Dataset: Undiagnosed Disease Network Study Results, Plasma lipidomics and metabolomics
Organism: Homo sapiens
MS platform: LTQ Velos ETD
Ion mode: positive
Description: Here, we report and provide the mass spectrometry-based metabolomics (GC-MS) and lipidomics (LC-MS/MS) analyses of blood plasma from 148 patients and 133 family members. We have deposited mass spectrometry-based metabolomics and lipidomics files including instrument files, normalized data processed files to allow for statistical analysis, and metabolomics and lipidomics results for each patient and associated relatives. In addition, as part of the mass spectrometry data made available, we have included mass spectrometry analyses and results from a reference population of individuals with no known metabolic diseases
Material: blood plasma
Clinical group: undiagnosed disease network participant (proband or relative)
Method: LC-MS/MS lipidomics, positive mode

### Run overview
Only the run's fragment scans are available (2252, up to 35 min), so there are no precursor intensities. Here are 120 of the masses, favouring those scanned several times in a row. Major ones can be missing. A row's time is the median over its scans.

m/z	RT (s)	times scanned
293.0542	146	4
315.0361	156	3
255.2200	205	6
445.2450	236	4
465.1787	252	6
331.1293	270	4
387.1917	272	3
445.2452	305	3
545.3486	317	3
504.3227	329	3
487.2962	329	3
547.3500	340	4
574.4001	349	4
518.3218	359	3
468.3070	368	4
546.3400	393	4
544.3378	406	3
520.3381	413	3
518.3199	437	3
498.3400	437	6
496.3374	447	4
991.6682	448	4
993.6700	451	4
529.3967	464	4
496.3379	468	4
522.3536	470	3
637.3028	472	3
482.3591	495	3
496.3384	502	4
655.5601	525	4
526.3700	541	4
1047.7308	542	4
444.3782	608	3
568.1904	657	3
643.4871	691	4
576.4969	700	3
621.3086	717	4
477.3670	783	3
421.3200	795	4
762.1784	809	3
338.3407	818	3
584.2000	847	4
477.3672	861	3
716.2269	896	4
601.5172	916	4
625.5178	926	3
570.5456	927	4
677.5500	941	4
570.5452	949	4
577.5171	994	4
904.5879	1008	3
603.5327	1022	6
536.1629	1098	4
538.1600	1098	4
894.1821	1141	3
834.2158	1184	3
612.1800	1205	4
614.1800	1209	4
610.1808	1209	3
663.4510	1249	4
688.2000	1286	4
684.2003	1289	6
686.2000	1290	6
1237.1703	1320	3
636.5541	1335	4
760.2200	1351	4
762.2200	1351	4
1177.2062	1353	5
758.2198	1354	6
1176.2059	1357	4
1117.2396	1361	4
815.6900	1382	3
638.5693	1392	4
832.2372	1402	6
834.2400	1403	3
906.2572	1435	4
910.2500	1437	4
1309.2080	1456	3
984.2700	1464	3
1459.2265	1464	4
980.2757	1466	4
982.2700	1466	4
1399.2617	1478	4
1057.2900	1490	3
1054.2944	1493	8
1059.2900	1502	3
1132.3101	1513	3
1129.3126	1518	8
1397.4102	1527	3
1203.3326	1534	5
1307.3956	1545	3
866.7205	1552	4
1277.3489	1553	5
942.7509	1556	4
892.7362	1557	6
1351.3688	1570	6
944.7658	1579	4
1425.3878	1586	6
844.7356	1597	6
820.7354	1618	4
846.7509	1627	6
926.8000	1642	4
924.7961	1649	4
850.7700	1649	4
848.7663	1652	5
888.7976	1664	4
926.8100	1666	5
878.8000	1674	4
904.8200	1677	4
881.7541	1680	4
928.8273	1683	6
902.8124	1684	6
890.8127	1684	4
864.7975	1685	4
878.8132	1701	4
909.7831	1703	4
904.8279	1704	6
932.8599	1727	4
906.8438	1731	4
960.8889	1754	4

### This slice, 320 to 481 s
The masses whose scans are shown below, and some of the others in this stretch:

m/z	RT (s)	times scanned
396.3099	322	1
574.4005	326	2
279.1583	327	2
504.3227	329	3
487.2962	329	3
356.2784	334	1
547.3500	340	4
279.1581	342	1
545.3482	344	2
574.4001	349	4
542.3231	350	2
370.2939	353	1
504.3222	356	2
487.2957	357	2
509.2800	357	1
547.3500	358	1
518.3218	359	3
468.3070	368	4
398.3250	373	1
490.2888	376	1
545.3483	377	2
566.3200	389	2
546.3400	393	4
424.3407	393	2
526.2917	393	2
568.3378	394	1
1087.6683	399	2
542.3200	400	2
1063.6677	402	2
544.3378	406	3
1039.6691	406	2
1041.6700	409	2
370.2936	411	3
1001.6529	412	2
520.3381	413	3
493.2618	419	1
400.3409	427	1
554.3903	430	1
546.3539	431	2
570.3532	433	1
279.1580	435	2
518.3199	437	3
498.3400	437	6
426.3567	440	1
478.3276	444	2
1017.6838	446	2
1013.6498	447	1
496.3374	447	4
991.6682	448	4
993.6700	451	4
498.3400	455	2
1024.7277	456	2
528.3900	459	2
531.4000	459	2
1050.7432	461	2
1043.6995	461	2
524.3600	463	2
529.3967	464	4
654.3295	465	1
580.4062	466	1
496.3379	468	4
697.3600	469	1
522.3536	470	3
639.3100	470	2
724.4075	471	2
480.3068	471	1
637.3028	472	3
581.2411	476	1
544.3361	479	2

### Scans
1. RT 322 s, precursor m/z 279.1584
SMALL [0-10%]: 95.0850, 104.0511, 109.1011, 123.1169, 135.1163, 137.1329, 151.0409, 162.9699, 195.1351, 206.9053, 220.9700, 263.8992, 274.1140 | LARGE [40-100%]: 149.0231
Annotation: [M+H]+ of C16H22O4; a weak lead is Dibutyl phthalate, CCCCOC(=O)c1ccccc1C(=O)OCCCC or something close to it. Confidence 0.51. Likely class: Benzene and substituted derivatives.
Assigned peaks: 149.0231 C8H5O3+ loss of C8H18O; 123.1169 C9H15+ loss of C7H8O4; 109.1011 C8H13+ loss of C8H10O4; 95.0850 C7H11+ loss of C9H12O4

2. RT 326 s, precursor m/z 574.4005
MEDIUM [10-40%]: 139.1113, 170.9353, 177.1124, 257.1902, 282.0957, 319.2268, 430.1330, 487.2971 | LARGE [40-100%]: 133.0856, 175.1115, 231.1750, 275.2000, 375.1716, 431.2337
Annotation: By mass alone: 139.1113 C9H15O+, 133.0856 C6H13O3+. Tentative formulas, best first: C34H57NO4P+ 0.09.

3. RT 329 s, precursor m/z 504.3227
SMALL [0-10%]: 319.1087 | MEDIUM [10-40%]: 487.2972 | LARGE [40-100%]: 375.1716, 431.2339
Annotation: Ion formula probably C29H47NO4P+. Confidence 0.59.
Assigned peaks: 487.2972 C29H44O4P+ loss of NH3; 431.2339 C25H36O4P+ loss of C4H11N; 375.1716 C21H28O4P+ loss of C8H19N; 319.1087 C17H20O4P+ loss of C12H27N
Structure candidates for C29H43O4P [M+NH4]+, most likely first: CC(C)(C)c1cc2c(c(C(C)(C)C)c1)OP(=O)(O)Oc1c(cc(C(C)(C)C)cc1C(C)(C)C)C2 (0.47); none of these (0.53)

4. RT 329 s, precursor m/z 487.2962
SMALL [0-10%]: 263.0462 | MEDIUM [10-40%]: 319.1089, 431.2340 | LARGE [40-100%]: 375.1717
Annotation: Tentatively CC(C)(C)c1cc2c(c(C(C)(C)C)c1)OP(=O)(O)Oc1c(cc(C(C)(C)C)cc1C(C)(C)C)C2 (C29H43O4P, [M+H]+). Confidence 0.54. Likely class: Organic phosphoric acids and derivatives.
Assigned peaks: 431.2340 C25H36O4P+ loss of C4H8; 375.1717 C21H28O4P+ loss of C8H16; 319.1089 C17H20O4P+ loss of C12H24
Structure candidates for C29H43O4P [M+H]+, most likely first: CC(C)(C)c1cc2c(c(C(C)(C)C)c1)OP(=O)(O)Oc1c(cc(C(C)(C)C)cc1C(C)(C)C)C2 (0.54); CC(C)(C)c1ccc2c(C(C)(C)C)c1Cc1c(C(C)(C)C)ccc(c1C(C)(C)C)OP(=O)(O)O2 (0.04); COP1(=O)Oc2c(cc(C(C)(C)C)cc2C(C)(C)C)-c2cc(C(C)(C)C)cc(C(C)(C)C)c2O1 (0.04); CC(C)(C)c1cc2c(c(C(C)(C)C)c1)Cc1c(cc(C(C)(C)C)cc1C(C)(C)C)OP(=O)(O)O2 (0.04); none of these (0.34)

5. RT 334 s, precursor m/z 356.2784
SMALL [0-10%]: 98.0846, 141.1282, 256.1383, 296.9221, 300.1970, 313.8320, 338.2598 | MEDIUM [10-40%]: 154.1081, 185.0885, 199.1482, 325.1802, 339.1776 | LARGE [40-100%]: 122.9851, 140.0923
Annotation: Ion formula probably C20H38NO4+. This scan alone may not settle the call. Some main peaks are unassigned, so the spectrum may be mixed.

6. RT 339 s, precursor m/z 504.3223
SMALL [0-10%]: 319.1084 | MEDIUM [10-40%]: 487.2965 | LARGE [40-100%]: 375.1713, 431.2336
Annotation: Elutes with scan 4, and together they fit one molecule, C29H43O4P, as [M+H]+ there and [M+NH4]+ here. That would make the ion C29H47NO4P+.
Assigned peaks: 487.2965 C29H44O4P+ loss of NH3; 431.2336 C25H36O4P+ loss of C4H11N; 375.1713 C21H28O4P+ loss of C8H19N; 319.1084 C17H20O4P+ loss of C12H27N
Structure candidates for C29H43O4P [M+NH4]+, most likely first: CC(C)(C)c1cc2c(c(C(C)(C)C)c1)OP(=O)(O)Oc1c(cc(C(C)(C)C)cc1C(C)(C)C)C2 (0.47); none of these (0.53)

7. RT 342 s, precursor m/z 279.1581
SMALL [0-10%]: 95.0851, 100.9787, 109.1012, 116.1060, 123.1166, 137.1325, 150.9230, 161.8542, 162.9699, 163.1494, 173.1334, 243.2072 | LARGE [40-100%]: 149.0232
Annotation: [M+H]+ of C16H22O4; a weak lead is Dibutyl phthalate, CCCCOC(=O)c1ccccc1C(=O)OCCCC or something close to it. Confidence 0.51. Likely class: Benzene and substituted derivatives.
Assigned peaks: 149.0232 C8H5O3+ loss of C8H18O; 109.1012 C8H13+ loss of C8H10O4; 95.0851 C7H11+ loss of C9H12O4

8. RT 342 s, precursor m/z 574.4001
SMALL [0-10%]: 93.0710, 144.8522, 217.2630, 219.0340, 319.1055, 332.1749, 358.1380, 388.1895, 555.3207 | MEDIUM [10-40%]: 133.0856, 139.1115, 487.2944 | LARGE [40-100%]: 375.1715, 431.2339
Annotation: By mass alone: 139.1115 C9H15O+, 133.0856 C6H13O3+.

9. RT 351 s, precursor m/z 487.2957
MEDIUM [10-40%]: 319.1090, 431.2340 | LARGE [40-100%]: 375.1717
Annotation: Tentatively CC(C)(C)c1cc2c(c(C(C)(C)C)c1)OP(=O)(O)Oc1c(cc(C(C)(C)C)cc1C(C)(C)C)C2 (C29H43O4P, [M+H]+). Confidence 0.53.
Assigned peaks: 431.2340 C25H36O4P+ loss of C4H8; 375.1717 C21H28O4P+ loss of C8H16; 319.1090 C17H20O4P+ loss of C12H24
Structure candidates for C29H43O4P [M+H]+, most likely first: CC(C)(C)c1cc2c(c(C(C)(C)C)c1)OP(=O)(O)Oc1c(cc(C(C)(C)C)cc1C(C)(C)C)C2 (0.53); CC(C)(C)c1ccc2c(C(C)(C)C)c1Cc1c(C(C)(C)C)ccc(c1C(C)(C)C)OP(=O)(O)O2 (0.04); COP1(=O)Oc2c(cc(C(C)(C)C)cc2C(C)(C)C)-c2cc(C(C)(C)C)cc(C(C)(C)C)c2O1 (0.04); CC(C)(C)c1cc2c(c(C(C)(C)C)c1)Cc1c(cc(C(C)(C)C)cc1C(C)(C)C)OP(=O)(O)O2 (0.04); none of these (0.35)

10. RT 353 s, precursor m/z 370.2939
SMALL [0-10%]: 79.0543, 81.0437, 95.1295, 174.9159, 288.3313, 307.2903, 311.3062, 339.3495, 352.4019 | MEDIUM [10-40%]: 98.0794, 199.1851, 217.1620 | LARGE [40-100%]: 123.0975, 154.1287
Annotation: Ion formula probably C21H40NO4+. This scan alone may not settle the call. Some main peaks are unassigned, so the spectrum may be mixed.

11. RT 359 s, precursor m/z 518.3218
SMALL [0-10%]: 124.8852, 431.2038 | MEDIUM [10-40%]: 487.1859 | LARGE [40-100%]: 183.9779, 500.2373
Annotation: The ion is C26H49NO7P+. This scan alone may not settle the call. Some main peaks are unassigned, so the spectrum may be mixed.

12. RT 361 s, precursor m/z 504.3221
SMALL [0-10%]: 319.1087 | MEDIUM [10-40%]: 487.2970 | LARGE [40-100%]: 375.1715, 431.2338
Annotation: Appears at about the same time as scan 9, and together they fit one molecule, C29H43O4P, as [M+H]+ there and [M+NH4]+ here. The ion is then C29H47NO4P+.
Assigned peaks: 487.2970 C29H44O4P+ loss of NH3; 431.2338 C25H36O4P+ loss of C4H11N; 375.1715 C21H28O4P+ loss of C8H19N; 319.1087 C17H20O4P+ loss of C12H27N
Structure candidates for C29H43O4P [M+NH4]+, most likely first: CC(C)(C)c1cc2c(c(C(C)(C)C)c1)OP(=O)(O)Oc1c(cc(C(C)(C)C)cc1C(C)(C)C)C2 (0.47); none of these (0.53)

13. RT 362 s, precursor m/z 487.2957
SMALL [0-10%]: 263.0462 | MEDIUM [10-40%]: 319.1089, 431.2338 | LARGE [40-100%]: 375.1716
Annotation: Tentatively CC(C)(C)c1cc2c(c(C(C)(C)C)c1)OP(=O)(O)Oc1c(cc(C(C)(C)C)cc1C(C)(C)C)C2 (C29H43O4P, [M+H]+). Confidence 0.54. Likely class: Organic phosphoric acids and derivatives.
Assigned peaks: 431.2338 C25H36O4P+ loss of C4H8; 375.1716 C21H28O4P+ loss of C8H16; 319.1089 C17H20O4P+ loss of C12H24
Structure candidates for C29H43O4P [M+H]+, most likely first: CC(C)(C)c1cc2c(c(C(C)(C)C)c1)OP(=O)(O)Oc1c(cc(C(C)(C)C)cc1C(C)(C)C)C2 (0.54); CC(C)(C)c1ccc2c(C(C)(C)C)c1Cc1c(C(C)(C)C)ccc(c1C(C)(C)C)OP(=O)(O)O2 (0.04); COP1(=O)Oc2c(cc(C(C)(C)C)cc2C(C)(C)C)-c2cc(C(C)(C)C)cc(C(C)(C)C)c2O1 (0.04); CC(C)(C)c1cc2c(c(C(C)(C)C)c1)Cc1c(cc(C(C)(C)C)cc1C(C)(C)C)OP(=O)(O)O2 (0.04); none of these (0.34)

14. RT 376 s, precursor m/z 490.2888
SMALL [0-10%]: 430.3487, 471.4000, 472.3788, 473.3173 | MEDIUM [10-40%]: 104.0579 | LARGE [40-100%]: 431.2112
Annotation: The ion is C22H46NNaO7P+. This scan alone may not settle the call. Some main peaks are unassigned, so the spectrum may be mixed.

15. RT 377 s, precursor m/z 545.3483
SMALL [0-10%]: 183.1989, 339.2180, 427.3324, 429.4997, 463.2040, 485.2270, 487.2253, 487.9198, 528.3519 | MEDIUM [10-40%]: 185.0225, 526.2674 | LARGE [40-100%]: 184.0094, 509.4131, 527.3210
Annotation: Ion formula probably C31H50N2O4P+. This ion alone may not settle the call. Some main peaks are unassigned, so the spectrum may be mixed.

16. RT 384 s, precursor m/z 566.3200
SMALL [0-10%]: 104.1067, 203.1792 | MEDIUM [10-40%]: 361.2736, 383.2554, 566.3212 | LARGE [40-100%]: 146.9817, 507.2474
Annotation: Probably LPC 20:4, C28H50NO7P, as [M+Na]+. Confidence 0.89.
Assigned peaks: 566.3212 C28H50NNaO7P+ (precursor); 507.2474 C25H41NaO7P+ loss of C3H9N; 361.2736 C23H37O3+; 146.9817 C2H5NaO4P+

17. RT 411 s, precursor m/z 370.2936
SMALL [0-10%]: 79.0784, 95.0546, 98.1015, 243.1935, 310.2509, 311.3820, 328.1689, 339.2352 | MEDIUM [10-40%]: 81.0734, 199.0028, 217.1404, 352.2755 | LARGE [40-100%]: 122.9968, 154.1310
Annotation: Ion formula probably C21H40NO4+. Some main peaks are unassigned, so the spectrum may be mixed.

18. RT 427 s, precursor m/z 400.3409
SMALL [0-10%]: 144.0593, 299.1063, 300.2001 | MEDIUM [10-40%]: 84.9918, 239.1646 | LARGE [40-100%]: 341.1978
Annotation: The ion is C23H46NO4+. This scan alone may not settle the call. Some main peaks are unassigned, so the spectrum may be mixed.

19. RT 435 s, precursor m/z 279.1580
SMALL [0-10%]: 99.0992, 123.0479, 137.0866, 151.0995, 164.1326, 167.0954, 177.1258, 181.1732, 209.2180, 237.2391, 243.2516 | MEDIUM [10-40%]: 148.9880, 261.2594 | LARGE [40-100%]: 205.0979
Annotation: The ion is C16H23O4+. This scan alone may not settle the call. Some main peaks are unassigned, so the spectrum may be mixed.

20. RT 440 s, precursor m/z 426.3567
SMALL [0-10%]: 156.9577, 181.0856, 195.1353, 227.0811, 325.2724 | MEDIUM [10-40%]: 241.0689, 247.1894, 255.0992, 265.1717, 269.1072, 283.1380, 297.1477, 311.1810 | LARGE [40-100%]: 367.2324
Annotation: Ion formula probably C25H48NO4+. This scan alone may not settle the call. Some main peaks are unassigned, so the spectrum may be mixed.

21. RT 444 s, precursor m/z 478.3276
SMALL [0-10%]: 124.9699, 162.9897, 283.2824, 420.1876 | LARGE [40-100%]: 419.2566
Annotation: Ion formula probably C24H49NO6P+. Confidence 0.51.
Assigned peaks: 419.2566 C21H40O6P+ loss of C3H9N

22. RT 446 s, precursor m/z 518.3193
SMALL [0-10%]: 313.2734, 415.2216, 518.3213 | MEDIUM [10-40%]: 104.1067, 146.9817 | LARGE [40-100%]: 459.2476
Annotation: Probably LPC 16:0, C24H50NO7P, as [M+Na]+. Confidence 0.73.
Assigned peaks: 518.3213 C24H50NNaO7P+ (precursor); 459.2476 C21H41NaO7P+ loss of C3H9N; 313.2734 C19H37O3+; 146.9817 C2H5NaO4P+; 104.1067 C5H14NO+

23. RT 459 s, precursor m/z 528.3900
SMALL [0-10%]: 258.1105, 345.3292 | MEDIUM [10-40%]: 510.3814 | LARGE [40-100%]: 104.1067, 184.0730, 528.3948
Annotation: Mass differences fit H2O to 510.3814. By mass alone: 104.1067 C5H14NO+. Tentative formulas, best first: C28H55N3O4P+ 0.11.

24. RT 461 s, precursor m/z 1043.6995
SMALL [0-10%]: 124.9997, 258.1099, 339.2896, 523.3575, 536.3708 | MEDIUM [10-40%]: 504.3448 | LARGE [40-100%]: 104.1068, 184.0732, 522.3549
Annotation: The ion is C52H105N2O14P2+. Confidence 0.99. Likely class: Glycerophospholipids.
Assigned peaks: 184.0732 C5H15NO4P+; 104.1068 C5H14NO+

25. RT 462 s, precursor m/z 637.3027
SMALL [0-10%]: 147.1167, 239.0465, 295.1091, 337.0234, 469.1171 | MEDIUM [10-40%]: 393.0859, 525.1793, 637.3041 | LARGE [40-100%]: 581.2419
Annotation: Mass differences fit C4H8 to 581.2419. Tentative formulas, best first: C29H49O15+ 0.54; C27H50NaO15+ 0.39. The first would be C29H48O15 as [M+H]+. Under C29H49O15+: assigned product ions: 581.2419 C25H41O15+, 525.1793 C21H33O15+, 469.1171 C17H25O15+, 393.0859 C11H21O15+.

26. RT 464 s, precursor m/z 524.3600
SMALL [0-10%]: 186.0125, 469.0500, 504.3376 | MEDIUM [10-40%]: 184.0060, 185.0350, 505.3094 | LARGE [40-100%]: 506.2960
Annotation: The ion is C26H53NO7P+. The selected precursor is its M+2 isotope peak.

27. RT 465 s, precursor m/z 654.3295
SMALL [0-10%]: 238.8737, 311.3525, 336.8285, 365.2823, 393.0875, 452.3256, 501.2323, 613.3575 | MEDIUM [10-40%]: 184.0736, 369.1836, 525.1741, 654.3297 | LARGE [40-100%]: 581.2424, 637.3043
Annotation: Ion formula probably C33H54NO8P2+. Confidence 0.58.
Assigned peaks: 654.3297 C33H54NO8P2+ (precursor); 637.3043 C33H51O8P2+ loss of NH3; 581.2424 C29H43O8P2+ loss of C4H11N; 184.0736 C5H15NO4P+
Structure candidates for C33H50O8P2 [M+NH4]+, most likely first: CC(C)(C)c1ccc(OP2(=O)OCC3(CO2)COP(=O)(Oc2ccc(C(C)(C)C)cc2C(C)(C)C)OC3)c(C(C)(C)C)c1 (0.33); none of these (0.67)

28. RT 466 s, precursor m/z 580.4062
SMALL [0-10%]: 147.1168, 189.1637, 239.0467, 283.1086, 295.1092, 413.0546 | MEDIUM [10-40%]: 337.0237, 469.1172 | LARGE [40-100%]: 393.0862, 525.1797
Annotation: Ion formula probably C28H59N3O7P+. This scan alone may not settle the call. Some main peaks are unassigned, so the spectrum may be mixed.

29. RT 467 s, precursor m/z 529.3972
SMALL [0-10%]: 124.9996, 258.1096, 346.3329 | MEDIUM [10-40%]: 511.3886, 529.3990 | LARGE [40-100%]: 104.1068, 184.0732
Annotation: Level 4: C32H53N2O4+.
Assigned peaks: 529.3990 C32H53N2O4+ (precursor); 511.3886 C32H51N2O3+ loss of H2O; 104.1068 C5H14NO+

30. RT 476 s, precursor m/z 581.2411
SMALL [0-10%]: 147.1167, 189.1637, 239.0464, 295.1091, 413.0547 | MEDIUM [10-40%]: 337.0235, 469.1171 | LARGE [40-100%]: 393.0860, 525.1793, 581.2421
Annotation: Mass differences fit C4H8 to 525.1793. By mass alone: 147.1167 C11H15+.

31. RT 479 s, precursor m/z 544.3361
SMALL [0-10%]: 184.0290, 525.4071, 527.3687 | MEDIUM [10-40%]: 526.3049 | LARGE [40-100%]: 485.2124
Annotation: The ion is C26H52NNaO7P+. This scan alone may not settle the call. Some main peaks are unassigned, so the spectrum may be mixed.

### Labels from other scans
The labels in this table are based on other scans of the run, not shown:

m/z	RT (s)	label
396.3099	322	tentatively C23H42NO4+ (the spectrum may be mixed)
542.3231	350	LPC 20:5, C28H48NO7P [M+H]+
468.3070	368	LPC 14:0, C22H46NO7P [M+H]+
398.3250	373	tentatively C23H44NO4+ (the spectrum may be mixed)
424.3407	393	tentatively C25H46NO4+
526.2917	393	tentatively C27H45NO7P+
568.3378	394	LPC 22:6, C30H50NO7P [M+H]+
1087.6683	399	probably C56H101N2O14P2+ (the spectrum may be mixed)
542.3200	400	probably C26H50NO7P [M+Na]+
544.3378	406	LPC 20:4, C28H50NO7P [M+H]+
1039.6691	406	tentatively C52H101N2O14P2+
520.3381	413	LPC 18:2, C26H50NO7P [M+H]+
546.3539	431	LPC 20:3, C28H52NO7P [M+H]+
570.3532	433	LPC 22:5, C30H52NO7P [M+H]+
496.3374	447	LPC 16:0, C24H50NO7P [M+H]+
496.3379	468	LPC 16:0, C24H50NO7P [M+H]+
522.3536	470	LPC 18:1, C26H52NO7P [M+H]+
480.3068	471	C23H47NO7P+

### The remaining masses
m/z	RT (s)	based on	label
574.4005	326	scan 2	unknown
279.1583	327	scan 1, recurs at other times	tentatively Dibutyl phthalate or an isomer, C16H22O4 [M+H]+, usually a lab contaminant (perhaps background, or a peak's tail)
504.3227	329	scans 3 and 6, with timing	probably [M+NH4]+ of the molecule that gives 487.2962 (C29H43O4P), usually a lab contaminant
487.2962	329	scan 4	tentatively CC(C)(C)c1cc2c(c(C(C)(C)C)c1)OP(=O)(O)Oc1c(cc(C(C)(C)C)cc1C(C)(C)C)C2, C29H43O4P [M+H]+, usually a lab contaminant
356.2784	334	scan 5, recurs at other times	tentatively C20H38NO4+ (the spectrum may be mixed) (perhaps background, or a peak's tail)
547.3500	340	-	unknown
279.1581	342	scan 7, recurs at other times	tentatively Dibutyl phthalate or an isomer, C16H22O4 [M+H]+, usually a lab contaminant (perhaps background, or a peak's tail)
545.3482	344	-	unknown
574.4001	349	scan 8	unknown
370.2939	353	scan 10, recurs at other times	tentatively C21H40NO4+ (the spectrum may be mixed) (perhaps background, or a peak's tail)
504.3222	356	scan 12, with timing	probably [M+NH4]+ of the molecule that gives 487.2957 (C29H43O4P), usually a lab contaminant
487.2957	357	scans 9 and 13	tentatively CC(C)(C)c1cc2c(c(C(C)(C)C)c1)OP(=O)(O)Oc1c(cc(C(C)(C)C)cc1C(C)(C)C)C2, C29H43O4P [M+H]+, usually a lab contaminant
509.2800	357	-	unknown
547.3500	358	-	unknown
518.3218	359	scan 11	probably C26H49NO7P+ (the spectrum may be mixed)
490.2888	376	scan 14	probably C22H46NNaO7P+ (the spectrum may be mixed)
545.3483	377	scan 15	tentatively C31H50N2O4P+ (the spectrum may be mixed)
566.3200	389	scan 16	likely LPC 20:4, C28H50NO7P [M+Na]+
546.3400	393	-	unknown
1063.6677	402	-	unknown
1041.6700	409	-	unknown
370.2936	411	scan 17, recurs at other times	tentatively C21H40NO4+ (the spectrum may be mixed) (perhaps background, or a peak's tail)
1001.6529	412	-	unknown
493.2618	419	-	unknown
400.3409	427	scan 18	probably C23H46NO4+ (the spectrum may be mixed)
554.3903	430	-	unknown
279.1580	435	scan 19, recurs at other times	probably C16H23O4+ (the spectrum may be mixed) (perhaps background, or a peak's tail)
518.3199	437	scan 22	likely LPC 16:0, C24H50NO7P [M+Na]+
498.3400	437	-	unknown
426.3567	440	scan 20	tentatively C25H48NO4+ (the spectrum may be mixed)
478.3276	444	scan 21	tentatively C24H49NO6P+
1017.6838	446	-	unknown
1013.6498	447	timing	probably [2M+Na]+ of the molecule that gives 496.3374 (LPC 16:0)
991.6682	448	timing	probably [2M+H]+ of the molecule that gives 496.3374 (LPC 16:0)
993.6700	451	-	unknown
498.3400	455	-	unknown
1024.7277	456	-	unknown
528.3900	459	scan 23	unknown
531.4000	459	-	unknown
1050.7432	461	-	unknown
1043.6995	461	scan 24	C52H105N2O14P2+
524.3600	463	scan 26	perhaps an isotope peak of C26H53NO7P+
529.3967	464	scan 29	C32H53N2O4+
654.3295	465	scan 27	tentatively C33H54NO8P2+
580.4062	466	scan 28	tentatively C28H59N3O7P+ (the spectrum may be mixed)
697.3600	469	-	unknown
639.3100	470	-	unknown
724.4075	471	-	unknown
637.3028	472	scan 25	unknown
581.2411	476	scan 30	unknown
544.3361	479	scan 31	probably C26H52NNaO7P+ (the spectrum may be mixed)

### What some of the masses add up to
- At 329 s, 2 masses probably come from one molecule, tentatively CC(C)(C)c1cc2c(c(C(C)(C)C)c1)OP(=O)(O)Oc1c(cc(C(C)(C)C)cc1C(C)(C)C)C2 (C29H43O4P), usually a lab contaminant: 487.2962 [M+H]+ and 504.3227 [M+NH4]+.
- At 357 s, 2 masses probably come from one molecule, tentatively CC(C)(C)c1cc2c(c(C(C)(C)C)c1)OP(=O)(O)Oc1c(cc(C(C)(C)C)cc1C(C)(C)C)C2 (C29H43O4P), usually a lab contaminant: 487.2957 [M+H]+ and 504.3222 [M+NH4]+.
- At 447 s, 3 masses probably come from one molecule, LPC 16:0 (C24H50NO7P): 496.3374 [M+H]+, 991.6682 [2M+H]+ and 1013.6498 [2M+Na]+.